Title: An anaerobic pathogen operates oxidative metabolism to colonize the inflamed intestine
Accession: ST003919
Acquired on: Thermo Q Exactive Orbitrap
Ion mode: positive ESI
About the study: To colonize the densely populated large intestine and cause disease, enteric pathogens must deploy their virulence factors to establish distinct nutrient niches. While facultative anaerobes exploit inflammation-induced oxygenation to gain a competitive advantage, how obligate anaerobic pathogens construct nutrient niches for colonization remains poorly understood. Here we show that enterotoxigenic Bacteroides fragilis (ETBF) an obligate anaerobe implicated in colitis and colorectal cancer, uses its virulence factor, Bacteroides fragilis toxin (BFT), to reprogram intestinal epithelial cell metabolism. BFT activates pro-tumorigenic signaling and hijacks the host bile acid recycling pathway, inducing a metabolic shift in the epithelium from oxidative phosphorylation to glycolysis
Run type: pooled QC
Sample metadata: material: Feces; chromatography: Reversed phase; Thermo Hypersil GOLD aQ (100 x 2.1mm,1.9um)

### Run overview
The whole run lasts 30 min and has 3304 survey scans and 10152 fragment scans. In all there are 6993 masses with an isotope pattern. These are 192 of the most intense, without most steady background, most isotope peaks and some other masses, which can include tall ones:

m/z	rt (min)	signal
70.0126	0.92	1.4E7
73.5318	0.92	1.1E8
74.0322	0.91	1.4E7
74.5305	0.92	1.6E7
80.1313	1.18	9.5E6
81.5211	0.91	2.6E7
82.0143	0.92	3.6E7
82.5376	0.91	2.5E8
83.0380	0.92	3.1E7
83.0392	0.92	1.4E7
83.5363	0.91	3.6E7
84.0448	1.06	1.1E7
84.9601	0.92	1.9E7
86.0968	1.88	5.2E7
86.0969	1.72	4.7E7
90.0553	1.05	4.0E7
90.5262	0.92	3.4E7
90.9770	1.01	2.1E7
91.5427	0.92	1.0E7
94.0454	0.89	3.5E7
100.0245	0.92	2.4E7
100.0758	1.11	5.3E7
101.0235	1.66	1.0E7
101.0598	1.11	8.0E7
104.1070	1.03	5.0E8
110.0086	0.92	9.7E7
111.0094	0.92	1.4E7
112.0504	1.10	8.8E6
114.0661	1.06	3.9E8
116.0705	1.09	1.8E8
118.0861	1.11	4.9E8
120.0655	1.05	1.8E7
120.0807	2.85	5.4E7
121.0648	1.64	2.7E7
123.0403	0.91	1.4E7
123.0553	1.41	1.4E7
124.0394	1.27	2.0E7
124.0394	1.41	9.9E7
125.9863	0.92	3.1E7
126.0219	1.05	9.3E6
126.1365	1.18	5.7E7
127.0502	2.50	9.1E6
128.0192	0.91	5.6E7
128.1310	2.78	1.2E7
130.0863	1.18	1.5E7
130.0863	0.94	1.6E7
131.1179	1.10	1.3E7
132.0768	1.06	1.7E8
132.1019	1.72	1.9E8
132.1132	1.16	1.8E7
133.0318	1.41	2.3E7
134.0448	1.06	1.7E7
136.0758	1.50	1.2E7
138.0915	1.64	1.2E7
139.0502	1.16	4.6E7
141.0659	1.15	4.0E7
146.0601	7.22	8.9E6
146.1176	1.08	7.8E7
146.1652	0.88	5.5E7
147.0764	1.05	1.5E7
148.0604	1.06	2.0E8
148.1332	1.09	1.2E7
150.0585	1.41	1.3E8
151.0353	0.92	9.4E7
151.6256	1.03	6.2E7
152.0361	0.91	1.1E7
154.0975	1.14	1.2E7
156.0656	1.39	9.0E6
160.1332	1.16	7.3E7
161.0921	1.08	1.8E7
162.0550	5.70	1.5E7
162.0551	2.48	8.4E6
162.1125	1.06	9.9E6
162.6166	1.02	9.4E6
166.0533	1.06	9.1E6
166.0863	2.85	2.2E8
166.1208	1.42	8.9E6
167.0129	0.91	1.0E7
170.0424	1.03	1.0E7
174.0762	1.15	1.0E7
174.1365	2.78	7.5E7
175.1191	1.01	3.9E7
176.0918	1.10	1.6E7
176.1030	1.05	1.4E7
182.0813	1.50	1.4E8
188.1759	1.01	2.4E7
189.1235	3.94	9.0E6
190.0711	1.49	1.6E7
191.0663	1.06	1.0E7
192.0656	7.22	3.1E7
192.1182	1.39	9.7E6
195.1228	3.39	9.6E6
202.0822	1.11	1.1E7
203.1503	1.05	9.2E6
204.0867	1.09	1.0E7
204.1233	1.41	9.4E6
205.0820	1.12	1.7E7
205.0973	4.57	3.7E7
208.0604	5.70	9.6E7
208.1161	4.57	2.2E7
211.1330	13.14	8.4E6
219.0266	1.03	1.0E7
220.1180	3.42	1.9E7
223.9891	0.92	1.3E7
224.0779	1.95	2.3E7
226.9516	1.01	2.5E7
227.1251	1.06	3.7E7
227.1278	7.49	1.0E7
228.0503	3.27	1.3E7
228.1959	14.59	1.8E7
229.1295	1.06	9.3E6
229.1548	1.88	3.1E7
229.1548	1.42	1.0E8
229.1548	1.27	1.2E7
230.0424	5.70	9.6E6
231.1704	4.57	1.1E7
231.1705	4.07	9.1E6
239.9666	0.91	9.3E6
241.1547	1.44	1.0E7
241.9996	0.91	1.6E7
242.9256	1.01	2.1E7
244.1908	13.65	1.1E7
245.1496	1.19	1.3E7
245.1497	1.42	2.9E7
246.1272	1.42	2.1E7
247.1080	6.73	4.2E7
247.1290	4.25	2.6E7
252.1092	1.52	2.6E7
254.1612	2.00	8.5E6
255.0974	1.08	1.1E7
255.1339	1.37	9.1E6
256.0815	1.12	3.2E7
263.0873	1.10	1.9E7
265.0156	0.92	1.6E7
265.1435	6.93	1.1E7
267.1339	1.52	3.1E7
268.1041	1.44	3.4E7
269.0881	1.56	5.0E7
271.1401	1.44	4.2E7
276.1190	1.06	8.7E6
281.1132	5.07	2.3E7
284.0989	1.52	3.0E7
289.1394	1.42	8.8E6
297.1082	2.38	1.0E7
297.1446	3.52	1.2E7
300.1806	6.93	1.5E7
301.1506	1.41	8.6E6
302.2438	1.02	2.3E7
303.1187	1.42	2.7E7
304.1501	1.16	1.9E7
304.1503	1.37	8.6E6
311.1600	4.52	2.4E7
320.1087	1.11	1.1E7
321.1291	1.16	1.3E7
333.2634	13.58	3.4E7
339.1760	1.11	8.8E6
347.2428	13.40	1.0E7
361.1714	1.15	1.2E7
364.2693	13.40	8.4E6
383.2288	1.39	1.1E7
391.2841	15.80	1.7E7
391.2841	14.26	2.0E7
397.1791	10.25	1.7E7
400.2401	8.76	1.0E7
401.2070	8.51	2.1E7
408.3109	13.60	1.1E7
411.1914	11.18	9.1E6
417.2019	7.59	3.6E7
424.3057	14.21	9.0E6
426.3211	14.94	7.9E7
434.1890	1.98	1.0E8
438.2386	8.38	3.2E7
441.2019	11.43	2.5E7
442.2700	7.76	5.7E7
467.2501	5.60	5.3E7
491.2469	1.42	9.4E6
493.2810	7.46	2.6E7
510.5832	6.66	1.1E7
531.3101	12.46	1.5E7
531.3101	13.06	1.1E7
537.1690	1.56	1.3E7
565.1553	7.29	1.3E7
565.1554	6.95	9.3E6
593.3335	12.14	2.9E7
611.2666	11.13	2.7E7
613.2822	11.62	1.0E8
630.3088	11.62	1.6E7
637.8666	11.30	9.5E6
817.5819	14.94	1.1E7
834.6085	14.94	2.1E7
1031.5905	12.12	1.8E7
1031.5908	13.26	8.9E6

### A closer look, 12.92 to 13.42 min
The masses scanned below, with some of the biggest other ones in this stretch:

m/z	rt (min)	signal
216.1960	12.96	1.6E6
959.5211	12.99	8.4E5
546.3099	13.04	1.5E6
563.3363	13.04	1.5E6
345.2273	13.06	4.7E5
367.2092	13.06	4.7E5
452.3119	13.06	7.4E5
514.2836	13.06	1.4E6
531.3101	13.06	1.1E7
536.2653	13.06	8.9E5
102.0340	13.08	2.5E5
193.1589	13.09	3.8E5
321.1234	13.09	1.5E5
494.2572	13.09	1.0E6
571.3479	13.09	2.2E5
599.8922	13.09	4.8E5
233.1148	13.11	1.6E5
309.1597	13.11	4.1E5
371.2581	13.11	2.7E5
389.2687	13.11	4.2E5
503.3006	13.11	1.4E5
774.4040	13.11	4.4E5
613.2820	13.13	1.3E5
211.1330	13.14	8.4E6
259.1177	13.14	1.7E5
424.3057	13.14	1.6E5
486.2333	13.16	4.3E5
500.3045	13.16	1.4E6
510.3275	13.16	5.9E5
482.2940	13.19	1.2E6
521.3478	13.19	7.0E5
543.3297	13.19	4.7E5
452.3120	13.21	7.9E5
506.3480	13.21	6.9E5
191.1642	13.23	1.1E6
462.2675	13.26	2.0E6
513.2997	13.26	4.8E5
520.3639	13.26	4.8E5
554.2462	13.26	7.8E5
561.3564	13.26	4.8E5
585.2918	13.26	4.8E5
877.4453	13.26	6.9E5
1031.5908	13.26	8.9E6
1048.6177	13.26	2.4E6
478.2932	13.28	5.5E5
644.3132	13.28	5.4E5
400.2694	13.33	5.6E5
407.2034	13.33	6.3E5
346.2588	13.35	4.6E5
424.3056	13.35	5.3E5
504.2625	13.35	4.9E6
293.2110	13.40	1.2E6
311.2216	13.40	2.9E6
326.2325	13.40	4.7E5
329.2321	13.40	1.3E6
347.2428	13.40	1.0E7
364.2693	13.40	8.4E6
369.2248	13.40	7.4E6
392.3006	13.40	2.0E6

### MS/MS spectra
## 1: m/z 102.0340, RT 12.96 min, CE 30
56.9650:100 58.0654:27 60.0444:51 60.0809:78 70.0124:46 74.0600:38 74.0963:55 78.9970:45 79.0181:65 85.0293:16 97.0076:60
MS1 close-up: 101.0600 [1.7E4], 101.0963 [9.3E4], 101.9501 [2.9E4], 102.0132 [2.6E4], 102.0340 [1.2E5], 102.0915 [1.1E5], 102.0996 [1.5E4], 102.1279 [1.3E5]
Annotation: No confident match or formula. The spectrum may be mixed.

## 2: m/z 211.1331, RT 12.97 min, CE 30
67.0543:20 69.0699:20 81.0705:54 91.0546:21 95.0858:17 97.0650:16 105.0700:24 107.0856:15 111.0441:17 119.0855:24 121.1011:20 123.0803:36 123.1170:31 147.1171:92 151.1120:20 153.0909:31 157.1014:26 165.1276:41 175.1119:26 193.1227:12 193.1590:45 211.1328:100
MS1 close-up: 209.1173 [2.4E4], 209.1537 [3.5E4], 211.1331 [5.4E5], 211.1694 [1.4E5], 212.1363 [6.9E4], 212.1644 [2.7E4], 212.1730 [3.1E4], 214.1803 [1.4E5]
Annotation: The ion is C12H19O3+. Confidence 1.00.
Peak formulas, by exact mass: 211.1328: C12H19O3+ precursor | 193.1227: C12H17O2+ loss of H2O | 175.1119: C12H15O+ loss of 2 H2O | 165.1276: C11H17O+ loss of CH2O2 | 157.1014: C12H13+ loss of 3 H2O | 153.0909: C9H13O2+ loss of C3H6O | 151.1120: C10H15O+ loss of C2H4O2 | 147.1171: C11H15+ loss of CH2O2 + H2O | 123.1170: C9H15+ loss of C3H4O3 | 123.0803: C8H11O+ loss of C4H8O2 | 121.1011: C9H13+ loss of C3H6O3 | 119.0855: C9H11+ loss of C3H8O3 | 111.0441: C6H7O2+ | 107.0856: C8H11+ | 105.0700: C8H9+ | 97.0650: C6H9O+ | 95.0858: C7H11+ | 91.0546: C7H7+ | 81.0705: C6H9+ | 69.0699: C5H9+ | 67.0543: C5H7+

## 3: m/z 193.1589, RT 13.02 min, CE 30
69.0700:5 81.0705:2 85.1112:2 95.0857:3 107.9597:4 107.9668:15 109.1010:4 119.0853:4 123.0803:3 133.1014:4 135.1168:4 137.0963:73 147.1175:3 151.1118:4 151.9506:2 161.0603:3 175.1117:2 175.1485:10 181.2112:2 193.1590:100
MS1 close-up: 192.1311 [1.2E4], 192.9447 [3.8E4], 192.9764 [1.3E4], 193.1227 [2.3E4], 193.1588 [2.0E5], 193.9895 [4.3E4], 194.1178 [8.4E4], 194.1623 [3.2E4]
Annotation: Likely formula C13H20O ([M+H]+, ion C13H21O+). Confidence 0.77.
Peak formulas, by exact mass: 193.1590: C13H21O+ precursor | 175.1485: C13H19+ loss of H2O | 151.1118: C10H15O+ loss of C3H6 | 147.1175: C11H15+ loss of C2H6O | 137.0963: C9H13O+ loss of C4H8 | 135.1168: C10H15+ loss of C3H6O | 133.1014: C10H13+ loss of C3H8O | 123.0803: C8H11O+ loss of C5H10 | 119.0853: C9H11+ loss of C4H10O | 109.1010: C8H13+ loss of C5H8O | 95.0857: C7H11+ loss of C6H10O | 69.0700: C5H9+
Chance of each structure for C13H20O [M+H]+: Ionone, CC(=O)C=CC1C(C)=CCCC1(C)C: 0.23 | 3,5,5-trimethyl-6-(2-methylprop-1-enyl)cyclohex-3-en-1-one, CC(C)=CC1C(=O)CC(C)=CC1(C)C: 0.04 | none of these: 0.73

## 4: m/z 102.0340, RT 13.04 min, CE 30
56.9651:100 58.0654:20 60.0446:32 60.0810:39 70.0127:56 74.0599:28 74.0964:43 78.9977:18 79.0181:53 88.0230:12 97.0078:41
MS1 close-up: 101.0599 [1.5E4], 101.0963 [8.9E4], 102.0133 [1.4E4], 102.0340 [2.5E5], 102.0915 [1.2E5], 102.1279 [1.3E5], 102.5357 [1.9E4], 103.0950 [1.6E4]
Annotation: Unassigned. The spectrum may be mixed.

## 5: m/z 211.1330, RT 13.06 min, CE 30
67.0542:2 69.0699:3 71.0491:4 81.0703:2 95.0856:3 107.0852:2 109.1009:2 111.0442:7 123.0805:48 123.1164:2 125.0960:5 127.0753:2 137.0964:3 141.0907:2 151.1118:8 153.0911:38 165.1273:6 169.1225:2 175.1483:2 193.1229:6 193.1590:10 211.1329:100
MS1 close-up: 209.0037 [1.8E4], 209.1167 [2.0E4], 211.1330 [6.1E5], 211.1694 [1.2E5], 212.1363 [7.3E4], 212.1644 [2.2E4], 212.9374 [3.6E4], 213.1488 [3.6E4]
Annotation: The ion is C12H19O3+. Confidence 1.00.
Peak formulas, by exact mass: 211.1329: C12H19O3+ precursor | 193.1229: C12H17O2+ loss of H2O | 165.1273: C11H17O+ loss of CH2O2 | 153.0911: C9H13O2+ loss of C3H6O | 151.1118: C10H15O+ loss of C2H4O2 | 141.0907: C8H13O2+ loss of C4H6O | 137.0964: C9H13O+ loss of C3H6O2 | 125.0960: C8H13O+ loss of C4H6O2 | 123.1164: C9H15+ loss of C3H4O3 | 123.0805: C8H11O+ loss of C4H8O2 | 111.0442: C6H7O2+ | 95.0856: C7H11+ | 81.0703: C6H9+ | 71.0491: C4H7O+ | 69.0699: C5H9+

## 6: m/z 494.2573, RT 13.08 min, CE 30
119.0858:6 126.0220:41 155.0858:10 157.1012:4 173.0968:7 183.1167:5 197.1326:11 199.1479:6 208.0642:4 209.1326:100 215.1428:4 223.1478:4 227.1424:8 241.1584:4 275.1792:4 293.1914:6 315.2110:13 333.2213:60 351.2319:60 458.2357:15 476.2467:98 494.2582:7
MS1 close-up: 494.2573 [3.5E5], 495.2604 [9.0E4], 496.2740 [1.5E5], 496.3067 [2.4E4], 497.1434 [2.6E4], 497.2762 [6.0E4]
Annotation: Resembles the [M+H-2H2O]+ spectrum of Taurocholic acid (CC(CCC(O)=NCCS(=O)(=O)O)C1CCC2C3C(O)CC4CC(O)CCC4(C)C3CC(O)C12C, m/z 480.2778); the precursor differs by +O -H2. Ion formula C26H40NO6S+. The link is tentative.
Peak formulas, by exact mass: 494.2582: C26H40NO6S+ precursor | 476.2467: C26H38NO5S+ loss of H2O | 351.2319: C24H31O2+ | 333.2213: C24H29O+ | 241.1584: C17H21O+ | 227.1424: C16H19O+ | 223.1478: C17H19+ | 215.1428: C15H19O+ | 209.1326: C16H17+ | 208.0642: C7H14NO4S+ | 199.1479: C15H19+ | 197.1326: C15H17+ | 183.1167: C14H15+ | 173.0968: C12H13O+ | 157.1012: C12H13+ | 126.0220: C2H8NO3S+ | 119.0858: C9H11+

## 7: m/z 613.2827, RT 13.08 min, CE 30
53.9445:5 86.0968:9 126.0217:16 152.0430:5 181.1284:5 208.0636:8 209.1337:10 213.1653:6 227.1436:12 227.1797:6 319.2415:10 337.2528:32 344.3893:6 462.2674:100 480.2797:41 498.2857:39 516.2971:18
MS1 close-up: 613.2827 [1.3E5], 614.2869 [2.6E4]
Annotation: The ion is C26H49N2O10S2+. Confidence 0.93. Class: Steroids and steroid derivatives.
Peak formulas, by exact mass: 480.2797: C22H42NO10+ | 227.1797: C17H23+ | 227.1436: C16H19O+ | 208.0636: C7H14NO4S+ | 126.0217: C2H8NO3S+ | 86.0968: C5H12N+

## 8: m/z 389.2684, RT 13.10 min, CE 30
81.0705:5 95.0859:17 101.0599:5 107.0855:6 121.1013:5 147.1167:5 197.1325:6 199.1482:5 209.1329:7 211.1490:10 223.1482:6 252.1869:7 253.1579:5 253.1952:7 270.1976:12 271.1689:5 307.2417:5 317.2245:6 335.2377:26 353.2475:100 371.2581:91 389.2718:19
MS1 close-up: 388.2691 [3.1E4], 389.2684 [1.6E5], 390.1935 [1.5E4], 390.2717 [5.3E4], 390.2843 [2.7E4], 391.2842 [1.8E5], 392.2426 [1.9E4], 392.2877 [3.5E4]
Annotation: The ion is C24H37O4+. Confidence 1.00. Class: Steroids and steroid derivatives.
Peak formulas, by exact mass: 389.2718: C24H37O4+ precursor | 371.2581: C24H35O3+ loss of H2O | 353.2475: C24H33O2+ loss of 2 H2O | 335.2377: C24H31O+ loss of 3 H2O | 307.2417: C23H31+ | 271.1689: C18H23O2+ | 270.1976: C19H26O+• | 253.1952: C19H25+ | 211.1490: C16H19+ | 209.1329: C16H17+ | 199.1482: C15H19+ | 197.1325: C15H17+ | 147.1167: C11H15+ | 121.1013: C9H13+ | 107.0855: C8H11+ | 101.0599: C5H9O2+ | 95.0859: C7H11+ | 81.0705: C6H9+

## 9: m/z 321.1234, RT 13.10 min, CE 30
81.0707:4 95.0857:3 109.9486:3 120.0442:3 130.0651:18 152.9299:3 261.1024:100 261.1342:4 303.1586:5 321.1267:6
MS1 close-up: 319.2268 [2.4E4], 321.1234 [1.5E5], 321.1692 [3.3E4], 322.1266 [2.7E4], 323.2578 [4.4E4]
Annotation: Likely formula C19H16N2O3 ([M+H]+, ion C19H17N2O3+). Confidence 0.90.
Peak formulas, by exact mass: 321.1267: C19H17N2O3+ precursor | 261.1024: C17H13N2O+ loss of C2H4O2 | 130.0651: C9H8N+ | 81.0707: C6H9+
Chance of each structure for C19H16N2O3 [M+H]+: CC(=O)CC1(O)c2cc(C)ccc2-n2c1nc1ccccc1c2=O: 0.28 | none of these: 0.72

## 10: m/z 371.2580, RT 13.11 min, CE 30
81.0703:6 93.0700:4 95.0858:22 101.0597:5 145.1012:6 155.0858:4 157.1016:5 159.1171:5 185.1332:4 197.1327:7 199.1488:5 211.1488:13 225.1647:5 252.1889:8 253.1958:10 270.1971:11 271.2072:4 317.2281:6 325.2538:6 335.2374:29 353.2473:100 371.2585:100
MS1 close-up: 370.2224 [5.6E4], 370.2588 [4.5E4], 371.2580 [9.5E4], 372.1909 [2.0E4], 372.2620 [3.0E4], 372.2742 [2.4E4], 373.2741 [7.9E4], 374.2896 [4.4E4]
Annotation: The ion is C24H35O3+. Confidence 1.00. Class: Steroids and steroid derivatives.
Peak formulas, by exact mass: 371.2585: C24H35O3+ precursor | 353.2473: C24H33O2+ loss of H2O | 335.2374: C24H31O+ loss of 2 H2O | 325.2538: C23H33O+ loss of CH2O2 | 270.1971: C19H26O+• | 253.1958: C19H25+ | 225.1647: C17H21+ | 211.1488: C16H19+ | 199.1488: C15H19+ | 197.1327: C15H17+ | 185.1332: C14H17+ | 159.1171: C12H15+ | 157.1016: C12H13+ | 155.0858: C12H11+ | 145.1012: C11H13+ | 101.0597: C5H9O2+ | 95.0858: C7H11+ | 93.0700: C7H9+ | 81.0703: C6H9+

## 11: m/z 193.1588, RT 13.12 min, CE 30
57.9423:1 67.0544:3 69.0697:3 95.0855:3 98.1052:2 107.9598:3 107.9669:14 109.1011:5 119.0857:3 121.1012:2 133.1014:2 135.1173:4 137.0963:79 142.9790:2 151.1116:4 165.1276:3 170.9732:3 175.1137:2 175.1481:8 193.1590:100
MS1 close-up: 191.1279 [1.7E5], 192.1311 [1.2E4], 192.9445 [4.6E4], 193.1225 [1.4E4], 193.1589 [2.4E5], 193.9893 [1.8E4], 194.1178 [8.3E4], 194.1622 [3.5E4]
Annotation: Likely formula C13H20O ([M+H]+, ion C13H21O+). Confidence 0.78.
Peak formulas, by exact mass: 193.1590: C13H21O+ precursor | 175.1481: C13H19+ loss of H2O | 151.1116: C10H15O+ loss of C3H6 | 137.0963: C9H13O+ loss of C4H8 | 135.1173: C10H15+ loss of C3H6O | 119.0857: C9H11+ loss of C4H10O | 109.1011: C8H13+ loss of C5H8O
Chance of each structure for C13H20O [M+H]+: Ionone, CC(=O)C=CC1C(C)=CCCC1(C)C: 0.24 | 3,5,5-trimethyl-6-(2-methylprop-1-enyl)cyclohex-3-en-1-one, CC(C)=CC1C(=O)CC(C)=CC1(C)C: 0.04 | none of these: 0.72

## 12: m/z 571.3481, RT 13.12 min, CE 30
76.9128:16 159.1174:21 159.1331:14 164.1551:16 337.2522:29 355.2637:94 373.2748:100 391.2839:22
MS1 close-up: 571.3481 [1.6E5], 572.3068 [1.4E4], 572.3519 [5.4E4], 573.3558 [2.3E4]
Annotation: Best ion formula, uncertain: C30H51O10+. This scan alone may not settle the call.

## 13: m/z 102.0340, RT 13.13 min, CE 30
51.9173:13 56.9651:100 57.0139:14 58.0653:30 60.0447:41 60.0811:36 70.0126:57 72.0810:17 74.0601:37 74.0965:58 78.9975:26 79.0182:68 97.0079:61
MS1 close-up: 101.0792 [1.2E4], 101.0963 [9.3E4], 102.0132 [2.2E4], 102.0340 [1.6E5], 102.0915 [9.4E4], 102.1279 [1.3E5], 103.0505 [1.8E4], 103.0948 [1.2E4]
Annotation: Unassigned. The spectrum may be mixed.

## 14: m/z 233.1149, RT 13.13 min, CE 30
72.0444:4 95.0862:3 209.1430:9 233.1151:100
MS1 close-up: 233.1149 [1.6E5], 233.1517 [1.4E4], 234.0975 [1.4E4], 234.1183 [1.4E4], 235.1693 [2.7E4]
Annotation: The ion is C12H18NaO3+. This ion alone may not settle the call.

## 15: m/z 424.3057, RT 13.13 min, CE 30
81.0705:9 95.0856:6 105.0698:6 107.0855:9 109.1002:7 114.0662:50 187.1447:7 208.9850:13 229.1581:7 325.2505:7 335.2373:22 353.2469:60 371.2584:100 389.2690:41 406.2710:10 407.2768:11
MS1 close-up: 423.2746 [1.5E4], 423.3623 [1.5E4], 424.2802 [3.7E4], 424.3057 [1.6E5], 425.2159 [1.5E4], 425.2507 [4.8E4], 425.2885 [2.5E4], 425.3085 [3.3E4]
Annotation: [M+NH4]+ of C24H38O5; best candidate, uncertain: 7-Ketodeoxycholic acid, CC(CCC(=O)O)C1CCC2C3C(=O)CC4CC(O)CCC4(C)C3CC(O)C12C. Confidence 0.51.
Peak formulas, by exact mass: 389.2690: C24H37O4+ loss of H2O + NH3 | 371.2584: C24H35O3+ loss of 2 H2O + NH3 | 353.2469: C24H33O2+ | 335.2373: C24H31O+ | 229.1581: C16H21O+ | 107.0855: C8H11+ | 105.0698: C8H9+ | 95.0856: C7H11+ | 81.0705: C6H9+
Chance of each structure for C24H38O5 [M+NH4]+: 7-Ketodeoxycholic acid, CC(CCC(=O)O)C1CCC2C3C(=O)CC4CC(O)CCC4(C)C3CC(O)C12C: 0.51 | CC(CCC(=O)O)C1CCC2C3C(O)CC4CC(O)CCC4(C)C3C(=O)CC12C: 0.04 | none of these: 0.45

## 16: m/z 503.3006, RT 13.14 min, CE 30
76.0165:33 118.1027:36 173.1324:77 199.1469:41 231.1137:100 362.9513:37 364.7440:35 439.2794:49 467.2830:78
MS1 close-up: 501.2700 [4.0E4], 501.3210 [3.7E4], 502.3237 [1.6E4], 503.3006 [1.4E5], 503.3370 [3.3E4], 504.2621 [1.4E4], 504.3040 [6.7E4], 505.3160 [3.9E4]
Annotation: Best ion formula, uncertain: C29H43O7+. This scan alone may not settle the call.

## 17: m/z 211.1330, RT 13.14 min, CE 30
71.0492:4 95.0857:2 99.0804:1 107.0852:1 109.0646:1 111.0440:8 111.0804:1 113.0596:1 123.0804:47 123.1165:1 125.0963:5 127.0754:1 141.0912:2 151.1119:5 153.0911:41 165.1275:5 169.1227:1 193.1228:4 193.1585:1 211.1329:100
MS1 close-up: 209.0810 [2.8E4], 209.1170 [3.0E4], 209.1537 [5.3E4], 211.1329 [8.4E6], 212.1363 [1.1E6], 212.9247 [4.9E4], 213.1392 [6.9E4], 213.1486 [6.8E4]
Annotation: The ion is C12H19O3+. Confidence 1.00.
Peak formulas, by exact mass: 211.1329: C12H19O3+ precursor | 193.1228: C12H17O2+ loss of H2O | 165.1275: C11H17O+ loss of CH2O2 | 153.0911: C9H13O2+ loss of C3H6O | 151.1119: C10H15O+ loss of C2H4O2 | 125.0963: C8H13O+ loss of C4H6O2 | 123.0804: C8H11O+ loss of C4H8O2 | 111.0440: C6H7O2+ | 71.0492: C4H7O+

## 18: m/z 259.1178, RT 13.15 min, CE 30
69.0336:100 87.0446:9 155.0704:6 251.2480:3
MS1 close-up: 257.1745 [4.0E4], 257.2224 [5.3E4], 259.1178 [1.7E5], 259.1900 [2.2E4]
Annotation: Best ion formula, uncertain: C12H19O6+. Confidence 0.67.
Peak formulas, by exact mass: 155.0704: C8H11O3+ | 87.0446: C4H7O2+ | 69.0336: C4H5O+

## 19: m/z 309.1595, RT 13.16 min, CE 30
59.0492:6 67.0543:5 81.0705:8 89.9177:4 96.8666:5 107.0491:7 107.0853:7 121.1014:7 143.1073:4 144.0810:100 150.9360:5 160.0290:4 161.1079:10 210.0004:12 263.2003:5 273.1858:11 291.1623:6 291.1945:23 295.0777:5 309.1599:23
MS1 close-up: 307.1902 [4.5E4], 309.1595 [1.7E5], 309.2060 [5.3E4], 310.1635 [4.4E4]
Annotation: Likely formula C19H20N2O2 ([M+H]+, ion C19H21N2O2+). Confidence 0.71.
Peak formulas, by exact mass: 309.1599: C19H21N2O2+ precursor | 161.1079: C10H13N2+ | 144.0810: C10H10N+ | 121.1014: C9H13+ | 107.0853: C8H11+ | 107.0491: C7H7O+ | 81.0705: C6H9+ | 67.0543: C5H7+ | 59.0492: C3H7O+

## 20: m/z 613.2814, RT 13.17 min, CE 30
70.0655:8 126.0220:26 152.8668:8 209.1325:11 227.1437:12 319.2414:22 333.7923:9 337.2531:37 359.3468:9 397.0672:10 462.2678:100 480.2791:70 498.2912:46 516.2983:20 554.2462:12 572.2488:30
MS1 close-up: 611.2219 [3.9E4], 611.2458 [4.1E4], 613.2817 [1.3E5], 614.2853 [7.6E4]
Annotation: The ion is C26H49N2O10S2+. Confidence 0.93. Class: Steroids and steroid derivatives.
Peak formulas, by exact mass: 554.2462: C24H44NO9S2+ loss of C2H5NO | 516.2983: C26H46NO7S+ loss of H3NO3S | 498.2912: C23H48NO6S2+ | 480.2791: C22H42NO10+ | 227.1437: C16H19O+ | 126.0220: C2H8NO3S+ | 70.0655: C4H8N+

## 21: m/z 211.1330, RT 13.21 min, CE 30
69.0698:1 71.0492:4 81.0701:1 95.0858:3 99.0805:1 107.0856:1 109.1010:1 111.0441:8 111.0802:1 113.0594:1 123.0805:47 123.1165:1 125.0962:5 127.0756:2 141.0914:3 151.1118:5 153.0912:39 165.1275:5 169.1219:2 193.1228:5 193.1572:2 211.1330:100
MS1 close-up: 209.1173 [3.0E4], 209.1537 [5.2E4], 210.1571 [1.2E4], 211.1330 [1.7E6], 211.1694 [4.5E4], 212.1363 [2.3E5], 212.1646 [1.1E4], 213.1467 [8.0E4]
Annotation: The ion is C12H19O3+. Confidence 1.00.
Peak formulas, by exact mass: 211.1330: C12H19O3+ precursor | 193.1228: C12H17O2+ loss of H2O | 165.1275: C11H17O+ loss of CH2O2 | 153.0912: C9H13O2+ loss of C3H6O | 151.1118: C10H15O+ loss of C2H4O2 | 141.0914: C8H13O2+ loss of C4H6O | 125.0962: C8H13O+ loss of C4H6O2 | 123.0805: C8H11O+ loss of C4H8O2 | 111.0441: C6H7O2+ | 95.0858: C7H11+ | 71.0492: C4H7O+

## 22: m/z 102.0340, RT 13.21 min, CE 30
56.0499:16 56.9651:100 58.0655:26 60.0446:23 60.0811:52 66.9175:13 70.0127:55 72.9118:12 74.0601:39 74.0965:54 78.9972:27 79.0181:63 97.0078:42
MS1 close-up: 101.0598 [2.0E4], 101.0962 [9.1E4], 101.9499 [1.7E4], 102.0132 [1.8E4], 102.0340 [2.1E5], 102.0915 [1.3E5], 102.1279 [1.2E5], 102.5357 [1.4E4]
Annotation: No annotation. The spectrum may be mixed.

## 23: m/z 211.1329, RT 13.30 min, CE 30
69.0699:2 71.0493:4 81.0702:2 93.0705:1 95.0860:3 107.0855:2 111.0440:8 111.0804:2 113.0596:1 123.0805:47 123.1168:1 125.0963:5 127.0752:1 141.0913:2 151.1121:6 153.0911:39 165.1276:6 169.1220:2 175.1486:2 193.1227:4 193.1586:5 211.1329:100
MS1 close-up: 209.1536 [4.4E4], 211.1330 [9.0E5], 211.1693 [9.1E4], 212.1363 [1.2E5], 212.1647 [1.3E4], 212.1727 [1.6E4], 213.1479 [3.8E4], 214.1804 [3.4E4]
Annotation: The ion is C12H19O3+. Confidence 1.00.
Peak formulas, by exact mass: 211.1329: C12H19O3+ precursor | 193.1227: C12H17O2+ loss of H2O | 165.1276: C11H17O+ loss of CH2O2 | 153.0911: C9H13O2+ loss of C3H6O | 151.1121: C10H15O+ loss of C2H4O2 | 141.0913: C8H13O2+ loss of C4H6O | 125.0963: C8H13O+ loss of C4H6O2 | 123.0805: C8H11O+ loss of C4H8O2 | 111.0440: C6H7O2+ | 107.0855: C8H11+ | 95.0860: C7H11+ | 71.0493: C4H7O+

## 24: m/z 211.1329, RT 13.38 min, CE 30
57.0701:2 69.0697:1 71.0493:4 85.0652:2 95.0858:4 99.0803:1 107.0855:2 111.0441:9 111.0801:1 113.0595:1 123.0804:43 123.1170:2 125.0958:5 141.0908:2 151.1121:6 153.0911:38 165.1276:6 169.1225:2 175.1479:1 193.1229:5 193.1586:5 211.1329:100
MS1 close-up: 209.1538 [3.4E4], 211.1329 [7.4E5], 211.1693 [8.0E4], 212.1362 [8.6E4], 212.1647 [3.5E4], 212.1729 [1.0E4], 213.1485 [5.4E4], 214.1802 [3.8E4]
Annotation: The ion is C12H19O3+. Confidence 1.00.
Peak formulas, by exact mass: 211.1329: C12H19O3+ precursor | 193.1229: C12H17O2+ loss of H2O | 169.1225: C10H17O2+ loss of C2H2O | 165.1276: C11H17O+ loss of CH2O2 | 153.0911: C9H13O2+ loss of C3H6O | 151.1121: C10H15O+ loss of C2H4O2 | 141.0908: C8H13O2+ loss of C4H6O | 125.0958: C8H13O+ loss of C4H6O2 | 123.1170: C9H15+ loss of C3H4O3 | 123.0804: C8H11O+ loss of C4H8O2 | 111.0441: C6H7O2+ | 107.0855: C8H11+ | 95.0858: C7H11+ | 71.0493: C4H7O+

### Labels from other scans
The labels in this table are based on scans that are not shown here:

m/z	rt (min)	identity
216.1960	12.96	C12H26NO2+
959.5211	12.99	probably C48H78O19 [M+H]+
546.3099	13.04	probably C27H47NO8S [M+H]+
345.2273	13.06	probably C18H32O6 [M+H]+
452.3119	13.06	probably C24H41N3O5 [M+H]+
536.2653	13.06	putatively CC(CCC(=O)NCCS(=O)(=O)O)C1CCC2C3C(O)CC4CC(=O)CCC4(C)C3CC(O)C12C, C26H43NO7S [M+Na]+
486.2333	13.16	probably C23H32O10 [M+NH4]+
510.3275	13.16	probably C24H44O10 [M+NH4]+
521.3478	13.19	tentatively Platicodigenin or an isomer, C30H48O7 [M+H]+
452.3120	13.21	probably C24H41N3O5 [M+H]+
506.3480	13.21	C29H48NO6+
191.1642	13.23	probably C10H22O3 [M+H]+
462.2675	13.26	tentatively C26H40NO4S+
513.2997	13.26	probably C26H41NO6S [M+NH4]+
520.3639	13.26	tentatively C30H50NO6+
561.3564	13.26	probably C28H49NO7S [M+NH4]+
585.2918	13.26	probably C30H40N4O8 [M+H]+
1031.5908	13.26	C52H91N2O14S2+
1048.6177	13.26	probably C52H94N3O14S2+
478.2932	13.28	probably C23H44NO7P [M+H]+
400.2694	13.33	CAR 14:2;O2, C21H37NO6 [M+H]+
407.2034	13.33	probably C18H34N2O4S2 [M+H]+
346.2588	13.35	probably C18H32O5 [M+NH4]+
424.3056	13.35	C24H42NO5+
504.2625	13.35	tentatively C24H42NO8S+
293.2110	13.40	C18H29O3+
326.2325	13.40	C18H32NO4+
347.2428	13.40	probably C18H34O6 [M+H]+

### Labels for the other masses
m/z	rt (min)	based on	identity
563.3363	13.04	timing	probably [M+NH4]+ of the molecule that gives 546.3099 (C27H47NO8S)
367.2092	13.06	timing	probably [M+Na]+ of the molecule that gives 345.2273 (C18H32O6)
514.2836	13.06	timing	probably [M+H]+ of the molecule that gives 536.2653 (C26H43NO7S)
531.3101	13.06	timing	probably [M+NH4]+ of the molecule that gives 536.2653 (C26H43NO7S)
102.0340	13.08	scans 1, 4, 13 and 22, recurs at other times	unknown (perhaps background, or a peak's tail)
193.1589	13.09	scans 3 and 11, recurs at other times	probably C13H20O [M+H]+ (perhaps background, or a peak's tail)
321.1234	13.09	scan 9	probably C19H16N2O3 [M+H]+
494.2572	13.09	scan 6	C26H40NO6S+
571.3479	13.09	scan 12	tentatively C30H51O10+
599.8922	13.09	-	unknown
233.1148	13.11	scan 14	probably C12H18NaO3+
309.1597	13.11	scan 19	probably C19H20N2O2 [M+H]+
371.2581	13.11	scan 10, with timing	probably [M+H-2H2O]+ of the molecule that gives 424.3057 (tentatively 7-Ketodeoxycholic acid)
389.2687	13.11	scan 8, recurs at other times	C24H37O4+ (perhaps background, or a peak's tail)
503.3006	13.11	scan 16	tentatively C29H43O7+
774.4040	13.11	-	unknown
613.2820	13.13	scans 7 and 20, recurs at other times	C26H49N2O10S2+ (perhaps background, or a peak's tail)
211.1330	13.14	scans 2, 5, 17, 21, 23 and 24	C12H19O3+
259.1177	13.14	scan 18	tentatively C12H19O6+
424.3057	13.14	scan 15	tentatively 7-Ketodeoxycholic acid, C24H38O5 [M+NH4]+
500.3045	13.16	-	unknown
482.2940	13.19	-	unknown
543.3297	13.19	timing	probably [M+Na]+ of the molecule that gives 521.3478 (tentatively Platicodigenin or an isomer)
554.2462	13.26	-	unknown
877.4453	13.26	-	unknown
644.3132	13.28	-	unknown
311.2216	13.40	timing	probably [M+H-2H2O]+ of the molecule that gives 347.2428 (C18H34O6)
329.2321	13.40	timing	probably [M+H-H2O]+ of the molecule that gives 347.2428 (C18H34O6)
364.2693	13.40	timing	probably [M+NH4]+ of the molecule that gives 347.2428 (C18H34O6)
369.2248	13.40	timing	probably [M+Na]+ of the molecule that gives 347.2428 (C18H34O6)
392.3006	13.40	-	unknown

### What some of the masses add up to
- At 13.04 min, 2 masses probably come from one molecule, C27H47NO8S: 546.3099 [M+H]+ and 563.3363 [M+NH4]+.
- At 13.06 min, 3 masses probably come from one molecule, putatively CC(CCC(=O)NCCS(=O)(=O)O)C1CCC2C3C(O)CC4CC(=O)CCC4(C)C3CC(O)C12C (C26H43NO7S): 536.2653 [M+Na]+, 514.2836 [M+H]+ and 531.3101 [M+NH4]+.
- At 13.06 min, 2 masses probably come from one molecule, C18H32O6: 345.2273 [M+H]+ and 367.2092 [M+Na]+.
- At 13.14 min, 2 masses probably come from one molecule, tentatively 7-Ketodeoxycholic acid (C24H38O5): 424.3057 [M+NH4]+ and 371.2581 [M+H-2H2O]+.
- At 13.19 min, 2 masses probably come from one molecule, tentatively Platicodigenin or an isomer (C30H48O7): 521.3478 [M+H]+ and 543.3297 [M+Na]+.
- At 13.40 min, 5 masses probably come from one molecule, C18H34O6: 347.2428 [M+H]+, 369.2248 [M+Na]+, 364.2693 [M+NH4]+, 329.2321 [M+H-H2O]+ and 311.2216 [M+H-2H2O]+.